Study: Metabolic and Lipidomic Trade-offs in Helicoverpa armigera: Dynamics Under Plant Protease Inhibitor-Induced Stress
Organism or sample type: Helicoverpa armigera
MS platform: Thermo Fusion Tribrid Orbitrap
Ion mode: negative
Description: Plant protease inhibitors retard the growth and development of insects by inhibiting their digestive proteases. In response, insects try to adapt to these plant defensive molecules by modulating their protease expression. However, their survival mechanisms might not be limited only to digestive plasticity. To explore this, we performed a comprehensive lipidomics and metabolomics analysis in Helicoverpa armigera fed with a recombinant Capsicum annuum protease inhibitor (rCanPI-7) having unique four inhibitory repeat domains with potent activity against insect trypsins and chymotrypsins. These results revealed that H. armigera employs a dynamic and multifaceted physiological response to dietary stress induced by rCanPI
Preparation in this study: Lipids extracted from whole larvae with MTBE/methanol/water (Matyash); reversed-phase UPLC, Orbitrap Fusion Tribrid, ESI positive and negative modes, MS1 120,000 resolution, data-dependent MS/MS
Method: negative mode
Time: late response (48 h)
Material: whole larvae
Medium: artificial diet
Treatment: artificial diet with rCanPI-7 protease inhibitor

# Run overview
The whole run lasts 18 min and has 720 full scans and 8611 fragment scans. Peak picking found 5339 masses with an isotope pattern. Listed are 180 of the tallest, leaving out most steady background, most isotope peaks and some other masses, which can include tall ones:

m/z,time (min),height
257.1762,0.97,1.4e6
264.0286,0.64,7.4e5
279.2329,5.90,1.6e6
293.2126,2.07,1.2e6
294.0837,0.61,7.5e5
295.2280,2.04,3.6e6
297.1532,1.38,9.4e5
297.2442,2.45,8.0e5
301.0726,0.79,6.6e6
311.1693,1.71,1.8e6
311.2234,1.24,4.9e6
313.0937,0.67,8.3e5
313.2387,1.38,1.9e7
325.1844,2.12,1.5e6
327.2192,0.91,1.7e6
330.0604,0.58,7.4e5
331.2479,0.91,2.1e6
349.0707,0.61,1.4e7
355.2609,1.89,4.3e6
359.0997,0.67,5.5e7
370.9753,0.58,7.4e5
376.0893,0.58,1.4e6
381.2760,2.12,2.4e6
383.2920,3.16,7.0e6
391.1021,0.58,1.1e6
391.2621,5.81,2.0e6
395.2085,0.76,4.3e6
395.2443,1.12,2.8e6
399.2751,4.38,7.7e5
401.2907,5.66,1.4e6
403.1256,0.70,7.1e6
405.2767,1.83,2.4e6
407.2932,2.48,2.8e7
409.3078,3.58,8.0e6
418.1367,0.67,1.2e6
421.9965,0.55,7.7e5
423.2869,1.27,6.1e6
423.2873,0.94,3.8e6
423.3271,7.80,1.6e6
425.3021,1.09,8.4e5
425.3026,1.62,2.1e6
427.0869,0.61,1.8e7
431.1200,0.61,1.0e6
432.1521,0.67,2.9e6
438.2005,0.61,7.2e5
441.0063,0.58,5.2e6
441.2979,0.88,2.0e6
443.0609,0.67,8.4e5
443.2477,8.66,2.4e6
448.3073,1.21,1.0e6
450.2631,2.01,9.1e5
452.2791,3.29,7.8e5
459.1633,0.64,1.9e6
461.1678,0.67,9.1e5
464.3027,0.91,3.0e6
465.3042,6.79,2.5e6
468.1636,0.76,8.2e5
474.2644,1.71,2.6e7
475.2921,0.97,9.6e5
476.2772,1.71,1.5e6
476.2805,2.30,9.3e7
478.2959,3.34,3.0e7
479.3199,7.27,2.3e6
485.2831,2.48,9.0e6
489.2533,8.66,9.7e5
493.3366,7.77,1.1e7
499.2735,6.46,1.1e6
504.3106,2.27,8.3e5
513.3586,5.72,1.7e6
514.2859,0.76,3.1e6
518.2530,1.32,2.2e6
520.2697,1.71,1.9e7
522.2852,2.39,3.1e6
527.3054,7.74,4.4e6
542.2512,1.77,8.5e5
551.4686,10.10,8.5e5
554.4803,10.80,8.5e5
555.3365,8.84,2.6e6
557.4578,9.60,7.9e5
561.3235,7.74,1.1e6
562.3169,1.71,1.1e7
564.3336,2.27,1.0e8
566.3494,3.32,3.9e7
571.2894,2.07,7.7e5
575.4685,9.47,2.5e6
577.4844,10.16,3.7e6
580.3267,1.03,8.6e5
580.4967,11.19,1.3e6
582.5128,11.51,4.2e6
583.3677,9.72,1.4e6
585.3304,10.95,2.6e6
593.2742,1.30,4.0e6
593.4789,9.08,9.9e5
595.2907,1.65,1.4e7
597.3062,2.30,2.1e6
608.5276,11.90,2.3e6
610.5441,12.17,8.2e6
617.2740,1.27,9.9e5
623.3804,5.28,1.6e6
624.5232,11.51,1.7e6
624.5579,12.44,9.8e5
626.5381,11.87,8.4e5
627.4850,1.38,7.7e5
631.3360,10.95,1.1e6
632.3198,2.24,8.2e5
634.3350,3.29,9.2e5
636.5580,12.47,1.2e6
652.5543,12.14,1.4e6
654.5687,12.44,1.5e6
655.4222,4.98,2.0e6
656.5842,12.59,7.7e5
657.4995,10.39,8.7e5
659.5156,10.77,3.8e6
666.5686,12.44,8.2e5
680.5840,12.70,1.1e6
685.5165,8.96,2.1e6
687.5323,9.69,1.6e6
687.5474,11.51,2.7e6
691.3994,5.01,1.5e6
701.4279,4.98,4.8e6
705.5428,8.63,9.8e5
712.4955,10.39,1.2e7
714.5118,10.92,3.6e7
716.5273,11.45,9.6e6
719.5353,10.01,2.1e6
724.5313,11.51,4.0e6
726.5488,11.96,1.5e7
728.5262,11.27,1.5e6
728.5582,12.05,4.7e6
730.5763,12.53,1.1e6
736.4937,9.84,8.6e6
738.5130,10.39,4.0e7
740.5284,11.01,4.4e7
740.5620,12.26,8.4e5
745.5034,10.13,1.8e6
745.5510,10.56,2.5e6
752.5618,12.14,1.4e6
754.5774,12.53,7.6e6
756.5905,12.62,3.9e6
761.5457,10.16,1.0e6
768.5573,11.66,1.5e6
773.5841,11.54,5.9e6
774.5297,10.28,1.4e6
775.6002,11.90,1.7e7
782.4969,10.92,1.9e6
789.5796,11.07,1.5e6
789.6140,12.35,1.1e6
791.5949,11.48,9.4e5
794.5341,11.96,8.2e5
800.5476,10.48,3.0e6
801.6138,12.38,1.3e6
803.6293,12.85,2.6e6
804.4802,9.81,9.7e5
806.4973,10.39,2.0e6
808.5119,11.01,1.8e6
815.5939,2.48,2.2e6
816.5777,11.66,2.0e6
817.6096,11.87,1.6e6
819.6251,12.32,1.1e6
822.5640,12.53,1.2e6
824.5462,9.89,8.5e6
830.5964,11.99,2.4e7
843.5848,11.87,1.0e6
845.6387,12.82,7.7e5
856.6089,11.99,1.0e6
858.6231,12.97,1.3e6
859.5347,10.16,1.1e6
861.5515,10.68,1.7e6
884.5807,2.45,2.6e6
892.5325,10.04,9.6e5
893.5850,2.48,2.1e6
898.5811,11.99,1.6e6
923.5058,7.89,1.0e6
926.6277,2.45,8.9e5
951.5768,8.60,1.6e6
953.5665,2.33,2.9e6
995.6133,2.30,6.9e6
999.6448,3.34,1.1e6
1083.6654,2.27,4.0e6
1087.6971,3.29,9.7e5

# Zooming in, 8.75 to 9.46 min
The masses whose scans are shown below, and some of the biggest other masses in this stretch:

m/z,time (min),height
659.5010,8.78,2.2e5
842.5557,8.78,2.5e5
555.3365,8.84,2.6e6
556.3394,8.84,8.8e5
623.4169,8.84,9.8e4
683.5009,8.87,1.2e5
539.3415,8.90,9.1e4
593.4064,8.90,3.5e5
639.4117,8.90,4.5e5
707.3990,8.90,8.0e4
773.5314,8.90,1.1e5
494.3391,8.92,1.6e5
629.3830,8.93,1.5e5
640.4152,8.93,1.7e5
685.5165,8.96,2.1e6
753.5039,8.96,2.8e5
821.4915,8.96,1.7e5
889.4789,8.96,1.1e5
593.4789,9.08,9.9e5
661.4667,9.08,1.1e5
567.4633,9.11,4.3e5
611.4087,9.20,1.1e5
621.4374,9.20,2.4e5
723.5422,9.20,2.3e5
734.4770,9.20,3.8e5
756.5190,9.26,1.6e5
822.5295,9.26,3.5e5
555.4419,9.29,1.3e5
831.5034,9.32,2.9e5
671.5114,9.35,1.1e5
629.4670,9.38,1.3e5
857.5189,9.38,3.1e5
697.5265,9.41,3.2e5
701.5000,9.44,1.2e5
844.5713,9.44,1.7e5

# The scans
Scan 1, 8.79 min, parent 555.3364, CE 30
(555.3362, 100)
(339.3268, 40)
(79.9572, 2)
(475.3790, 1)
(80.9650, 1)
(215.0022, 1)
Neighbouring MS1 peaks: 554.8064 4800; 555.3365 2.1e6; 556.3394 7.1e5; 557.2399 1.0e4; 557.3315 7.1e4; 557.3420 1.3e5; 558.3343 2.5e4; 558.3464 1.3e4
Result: Ion C30H51O7S-, likely [M-H]- of C30H52O7S; structure open. Confidence 0.95.
Peaks:
  339.3268 = C22H43O2-
  555.3362 = C30H51O7S- precursor

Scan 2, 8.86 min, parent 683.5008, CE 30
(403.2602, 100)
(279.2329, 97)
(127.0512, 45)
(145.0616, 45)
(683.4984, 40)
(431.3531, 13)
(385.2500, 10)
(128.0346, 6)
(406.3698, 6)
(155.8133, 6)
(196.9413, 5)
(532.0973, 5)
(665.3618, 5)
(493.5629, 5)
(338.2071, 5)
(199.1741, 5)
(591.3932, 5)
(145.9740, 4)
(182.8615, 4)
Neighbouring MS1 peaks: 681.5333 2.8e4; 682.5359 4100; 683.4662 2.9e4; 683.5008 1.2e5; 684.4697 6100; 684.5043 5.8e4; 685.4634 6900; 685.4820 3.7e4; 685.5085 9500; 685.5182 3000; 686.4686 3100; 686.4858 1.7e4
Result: Ion formula C41H67N2O6-; adduct and structure open. Confidence 0.98. Class: Carboxylic acids and derivatives.
Peaks:
  127.0512 = C5H7N2O2-
  128.0346 = C5H6NO3-
  145.0616 = C5H9N2O3-
  145.9740 = C3NO6-
  279.2329 = C18H31O2-
  385.2500 = C23H33N2O3-
  403.2602 = C23H35N2O4-
  406.3698 = C26H48NO2-
  431.3531 = C28H47O3-
  683.4984 = C41H67N2O6- precursor

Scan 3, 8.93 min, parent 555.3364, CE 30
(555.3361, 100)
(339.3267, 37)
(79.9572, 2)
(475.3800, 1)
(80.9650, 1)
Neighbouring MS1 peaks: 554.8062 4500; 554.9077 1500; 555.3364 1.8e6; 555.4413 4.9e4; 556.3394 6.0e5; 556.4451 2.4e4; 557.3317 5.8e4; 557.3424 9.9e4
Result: Ion C30H51O7S-, likely [M-H]- of C30H52O7S; structure open. Confidence 0.95.
Peaks:
  339.3267 = C22H43O2-
  555.3361 = C30H51O7S- precursor

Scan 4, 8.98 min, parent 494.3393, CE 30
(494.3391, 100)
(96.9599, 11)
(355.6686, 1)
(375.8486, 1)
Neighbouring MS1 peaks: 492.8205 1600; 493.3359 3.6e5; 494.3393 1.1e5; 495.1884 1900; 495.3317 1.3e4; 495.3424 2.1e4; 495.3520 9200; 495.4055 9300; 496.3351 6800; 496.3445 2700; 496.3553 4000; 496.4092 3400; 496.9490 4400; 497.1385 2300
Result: Likely beta-Sitosteryl sulfate, CCC(CCC(C)C1CCC2C3CC=C4CC(OS(=O)(=O)O)CCC4(C)C3CCC12C)C(C)C or a close isomer (C29H50O4S, [M-H]-). The selected precursor is its M+1 isotope peak. Confidence 0.76.

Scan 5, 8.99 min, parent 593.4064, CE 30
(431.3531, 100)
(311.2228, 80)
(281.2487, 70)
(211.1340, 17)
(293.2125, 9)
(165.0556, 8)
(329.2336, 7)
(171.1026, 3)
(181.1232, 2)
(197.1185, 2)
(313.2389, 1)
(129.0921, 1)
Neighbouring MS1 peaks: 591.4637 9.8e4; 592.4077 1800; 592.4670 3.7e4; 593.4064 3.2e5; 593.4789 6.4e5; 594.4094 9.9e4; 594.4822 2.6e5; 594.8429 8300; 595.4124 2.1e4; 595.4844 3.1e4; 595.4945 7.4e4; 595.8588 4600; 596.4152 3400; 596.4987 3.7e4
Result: Ion C34H57O8-, likely [M-H]- of C34H58O8; structure open. Confidence 0.76. The spectrum may be mixed.
Peaks:
  165.0556 = C9H9O3-
  211.1340 = C12H19O3-
  281.2487 = C18H33O2-
  293.2125 = C18H29O3-
  311.2228 = C18H31O4-
  329.2336 = C18H33O5-
  431.3531 = C28H47O3-

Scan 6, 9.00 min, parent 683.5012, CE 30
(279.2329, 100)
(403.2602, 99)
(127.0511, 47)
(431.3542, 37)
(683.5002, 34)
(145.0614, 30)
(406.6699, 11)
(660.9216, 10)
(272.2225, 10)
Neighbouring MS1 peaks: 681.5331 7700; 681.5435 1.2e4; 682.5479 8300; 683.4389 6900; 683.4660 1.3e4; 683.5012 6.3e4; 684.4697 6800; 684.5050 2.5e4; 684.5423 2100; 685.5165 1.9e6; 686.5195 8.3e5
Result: Ion formula C41H67N2O6-; adduct and structure open. Confidence 0.98. Class: Carboxylic acids and derivatives.
Peaks:
  127.0511 = C5H7N2O2-
  145.0614 = C5H9N2O3-
  272.2225 = C15H30NO3-
  279.2329 = C18H31O2-
  403.2602 = C23H35N2O4-
  431.3542 = C28H47O3-
  683.5002 = C41H67N2O6- precursor

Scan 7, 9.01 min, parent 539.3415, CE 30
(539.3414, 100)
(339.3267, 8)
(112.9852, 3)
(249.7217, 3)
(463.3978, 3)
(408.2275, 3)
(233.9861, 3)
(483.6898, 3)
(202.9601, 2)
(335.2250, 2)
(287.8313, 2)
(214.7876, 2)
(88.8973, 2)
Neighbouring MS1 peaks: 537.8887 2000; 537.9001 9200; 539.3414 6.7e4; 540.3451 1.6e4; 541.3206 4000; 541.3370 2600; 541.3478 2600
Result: Best ion formula, uncertain: C30H51O6S-. A better scan would help confirm this.

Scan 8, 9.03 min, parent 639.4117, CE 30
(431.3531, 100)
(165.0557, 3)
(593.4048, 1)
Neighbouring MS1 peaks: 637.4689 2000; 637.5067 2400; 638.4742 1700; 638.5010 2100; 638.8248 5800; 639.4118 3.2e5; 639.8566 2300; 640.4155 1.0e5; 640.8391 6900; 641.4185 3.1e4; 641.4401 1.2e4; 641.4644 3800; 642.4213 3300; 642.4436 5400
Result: Elutes with scan 5, and together they fit one molecule, C34H58O8, as [M-H]- there and [M+HCOO]- here. That would make the ion C35H59O10-.
Peaks:
  431.3531 = C28H47O3-

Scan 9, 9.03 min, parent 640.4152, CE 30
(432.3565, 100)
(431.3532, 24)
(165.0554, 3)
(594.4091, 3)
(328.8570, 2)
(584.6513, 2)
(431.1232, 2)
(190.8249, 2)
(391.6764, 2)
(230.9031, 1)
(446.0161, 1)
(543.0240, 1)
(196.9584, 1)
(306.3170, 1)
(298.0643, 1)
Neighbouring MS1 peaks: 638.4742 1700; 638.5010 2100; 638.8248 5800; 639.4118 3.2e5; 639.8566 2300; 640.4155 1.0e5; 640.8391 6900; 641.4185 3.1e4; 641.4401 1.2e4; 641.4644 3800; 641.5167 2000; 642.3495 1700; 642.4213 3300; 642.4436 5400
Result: Ion formula C35H59O10-; adduct and structure open. The selected precursor is its M+1 isotope peak.

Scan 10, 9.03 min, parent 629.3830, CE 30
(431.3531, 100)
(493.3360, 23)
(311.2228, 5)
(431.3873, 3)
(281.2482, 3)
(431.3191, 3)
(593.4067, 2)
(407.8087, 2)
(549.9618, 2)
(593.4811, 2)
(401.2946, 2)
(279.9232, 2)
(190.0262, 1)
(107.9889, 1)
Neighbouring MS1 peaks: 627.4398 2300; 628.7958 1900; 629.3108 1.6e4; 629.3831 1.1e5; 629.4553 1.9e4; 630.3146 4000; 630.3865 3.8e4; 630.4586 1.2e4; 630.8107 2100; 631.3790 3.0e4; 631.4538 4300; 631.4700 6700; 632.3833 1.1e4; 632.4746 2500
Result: Appears at about the same time as scan 5, and together they fit one molecule, C34H58O8, as [M-H]- there and [M+Cl]- here. So this ion is probably C34H58ClO8-.
Peaks:
  311.2228 = C18H31O4-
  431.3531 = C28H47O3-
  493.3360 = C32H45O4-

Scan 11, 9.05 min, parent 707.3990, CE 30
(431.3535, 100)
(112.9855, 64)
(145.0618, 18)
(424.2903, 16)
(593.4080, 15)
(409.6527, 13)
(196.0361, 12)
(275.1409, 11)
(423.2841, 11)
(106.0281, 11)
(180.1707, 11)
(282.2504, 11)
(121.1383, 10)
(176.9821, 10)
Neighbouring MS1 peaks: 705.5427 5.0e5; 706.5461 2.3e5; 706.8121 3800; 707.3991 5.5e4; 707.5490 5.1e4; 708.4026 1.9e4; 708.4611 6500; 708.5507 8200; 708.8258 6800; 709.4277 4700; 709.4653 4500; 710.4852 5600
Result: Appears at about the same time as scan 5, and the two masses fit one molecule, C34H58O8, as [M-H]- there and [M+CF3COO]- here. From this scan alone: Best ion formula, uncertain: C36H60NaO12-. Another ion of the same compound would help confirm this. Confidence 0.88.
Peaks:
  112.9855 = C2H2NaO4-
  593.4080 = C34H57O8-

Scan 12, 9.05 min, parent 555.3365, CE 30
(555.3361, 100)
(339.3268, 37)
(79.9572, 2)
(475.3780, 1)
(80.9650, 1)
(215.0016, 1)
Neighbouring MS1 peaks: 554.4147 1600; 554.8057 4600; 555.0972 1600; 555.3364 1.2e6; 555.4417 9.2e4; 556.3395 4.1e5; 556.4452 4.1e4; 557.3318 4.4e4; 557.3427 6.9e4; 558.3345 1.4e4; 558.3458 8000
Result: Ion C30H51O7S-, likely [M-H]- of C30H52O7S; structure open. Confidence 0.95.
Peaks:
  339.3268 = C22H43O2-
  555.3361 = C30H51O7S- precursor

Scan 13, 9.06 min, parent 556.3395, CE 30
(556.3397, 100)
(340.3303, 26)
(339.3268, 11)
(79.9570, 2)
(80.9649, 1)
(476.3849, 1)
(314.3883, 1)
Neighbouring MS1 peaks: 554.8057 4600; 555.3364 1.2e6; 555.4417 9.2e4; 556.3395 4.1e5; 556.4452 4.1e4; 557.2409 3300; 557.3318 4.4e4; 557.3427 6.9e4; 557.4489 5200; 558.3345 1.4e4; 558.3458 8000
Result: Ion formula C30H51O7S-; adduct and structure open. The selected precursor is its M+1 isotope peak.

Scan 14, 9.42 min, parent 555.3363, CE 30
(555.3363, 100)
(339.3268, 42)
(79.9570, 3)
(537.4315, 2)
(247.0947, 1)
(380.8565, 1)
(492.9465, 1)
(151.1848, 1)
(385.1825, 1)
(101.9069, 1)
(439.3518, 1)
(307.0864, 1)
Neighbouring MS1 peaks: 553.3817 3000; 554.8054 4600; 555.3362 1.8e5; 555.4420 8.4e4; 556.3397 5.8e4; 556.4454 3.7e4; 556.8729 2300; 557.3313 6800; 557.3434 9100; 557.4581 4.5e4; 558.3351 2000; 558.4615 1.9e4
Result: Ion C30H51O7S-, likely [M-H]- of C30H52O7S; structure open. A better scan would help confirm this. Confidence 0.89.
Peaks:
  339.3268 = C22H43O2-
  555.3363 = C30H51O7S- precursor

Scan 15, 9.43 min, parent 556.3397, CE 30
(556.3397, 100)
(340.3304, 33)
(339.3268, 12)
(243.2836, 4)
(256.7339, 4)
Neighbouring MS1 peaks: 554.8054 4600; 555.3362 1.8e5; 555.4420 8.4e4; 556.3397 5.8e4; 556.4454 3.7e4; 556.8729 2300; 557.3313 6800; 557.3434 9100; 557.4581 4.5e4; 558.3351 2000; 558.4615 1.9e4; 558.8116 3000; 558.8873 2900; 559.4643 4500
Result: Ion formula C30H51O7S-; adduct and structure open. The selected precursor is its M+1 isotope peak.

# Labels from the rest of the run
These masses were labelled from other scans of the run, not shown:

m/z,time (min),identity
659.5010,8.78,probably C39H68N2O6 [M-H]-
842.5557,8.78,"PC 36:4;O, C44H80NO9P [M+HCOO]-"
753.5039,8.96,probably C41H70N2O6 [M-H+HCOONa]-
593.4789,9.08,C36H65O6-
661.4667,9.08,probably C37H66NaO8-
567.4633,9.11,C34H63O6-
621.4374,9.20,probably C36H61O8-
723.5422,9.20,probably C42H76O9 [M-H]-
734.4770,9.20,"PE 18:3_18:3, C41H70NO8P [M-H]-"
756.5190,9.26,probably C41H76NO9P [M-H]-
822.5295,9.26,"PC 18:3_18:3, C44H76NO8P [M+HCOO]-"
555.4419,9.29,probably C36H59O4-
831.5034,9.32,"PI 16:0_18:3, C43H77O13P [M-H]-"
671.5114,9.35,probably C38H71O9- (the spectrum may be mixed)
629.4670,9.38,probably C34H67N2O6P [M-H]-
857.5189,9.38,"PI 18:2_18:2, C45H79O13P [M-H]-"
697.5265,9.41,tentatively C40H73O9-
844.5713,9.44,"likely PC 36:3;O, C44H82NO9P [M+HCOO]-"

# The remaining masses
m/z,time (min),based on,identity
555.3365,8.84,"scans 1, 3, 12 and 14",probably C30H52O7S [M-H]-
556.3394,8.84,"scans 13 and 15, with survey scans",probably an isotope peak of 555.3365
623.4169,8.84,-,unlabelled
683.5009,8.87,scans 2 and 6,C41H67N2O6-
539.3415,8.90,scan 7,tentatively C30H51O6S-
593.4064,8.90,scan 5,probably C34H58O8 [M-H]- (the spectrum may be mixed)
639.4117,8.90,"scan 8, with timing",probably [M+HCOO]- of the molecule that gives 593.4064 (C34H58O8)
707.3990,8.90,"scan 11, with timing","tentatively C36H60NaO12-, though it may just be [M+CF3COO]- of the molecule that gives 593.4064 (C34H58O8)"
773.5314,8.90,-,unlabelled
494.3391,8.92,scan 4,perhaps an isotope peak of C29H49O4S-
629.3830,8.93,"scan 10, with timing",probably [M+Cl]- of the molecule that gives 593.4064 (C34H58O8)
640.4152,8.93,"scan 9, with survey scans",probably an isotope peak of 639.4117
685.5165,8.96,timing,probably [M-H]- of the molecule that gives 753.5039 (C41H70N2O6)
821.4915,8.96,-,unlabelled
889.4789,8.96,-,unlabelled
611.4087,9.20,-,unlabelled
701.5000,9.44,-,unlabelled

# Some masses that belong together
- At 8.90 min, 3 masses probably come from one molecule, C34H58O8: 593.4064 [M-H]-, 639.4117 [M+HCOO]- and 629.3830 [M+Cl]-.
- At 8.96 min, 2 masses probably come from one molecule, C41H70N2O6: 753.5039 [M-H+HCOONa]- and 685.5165 [M-H]-.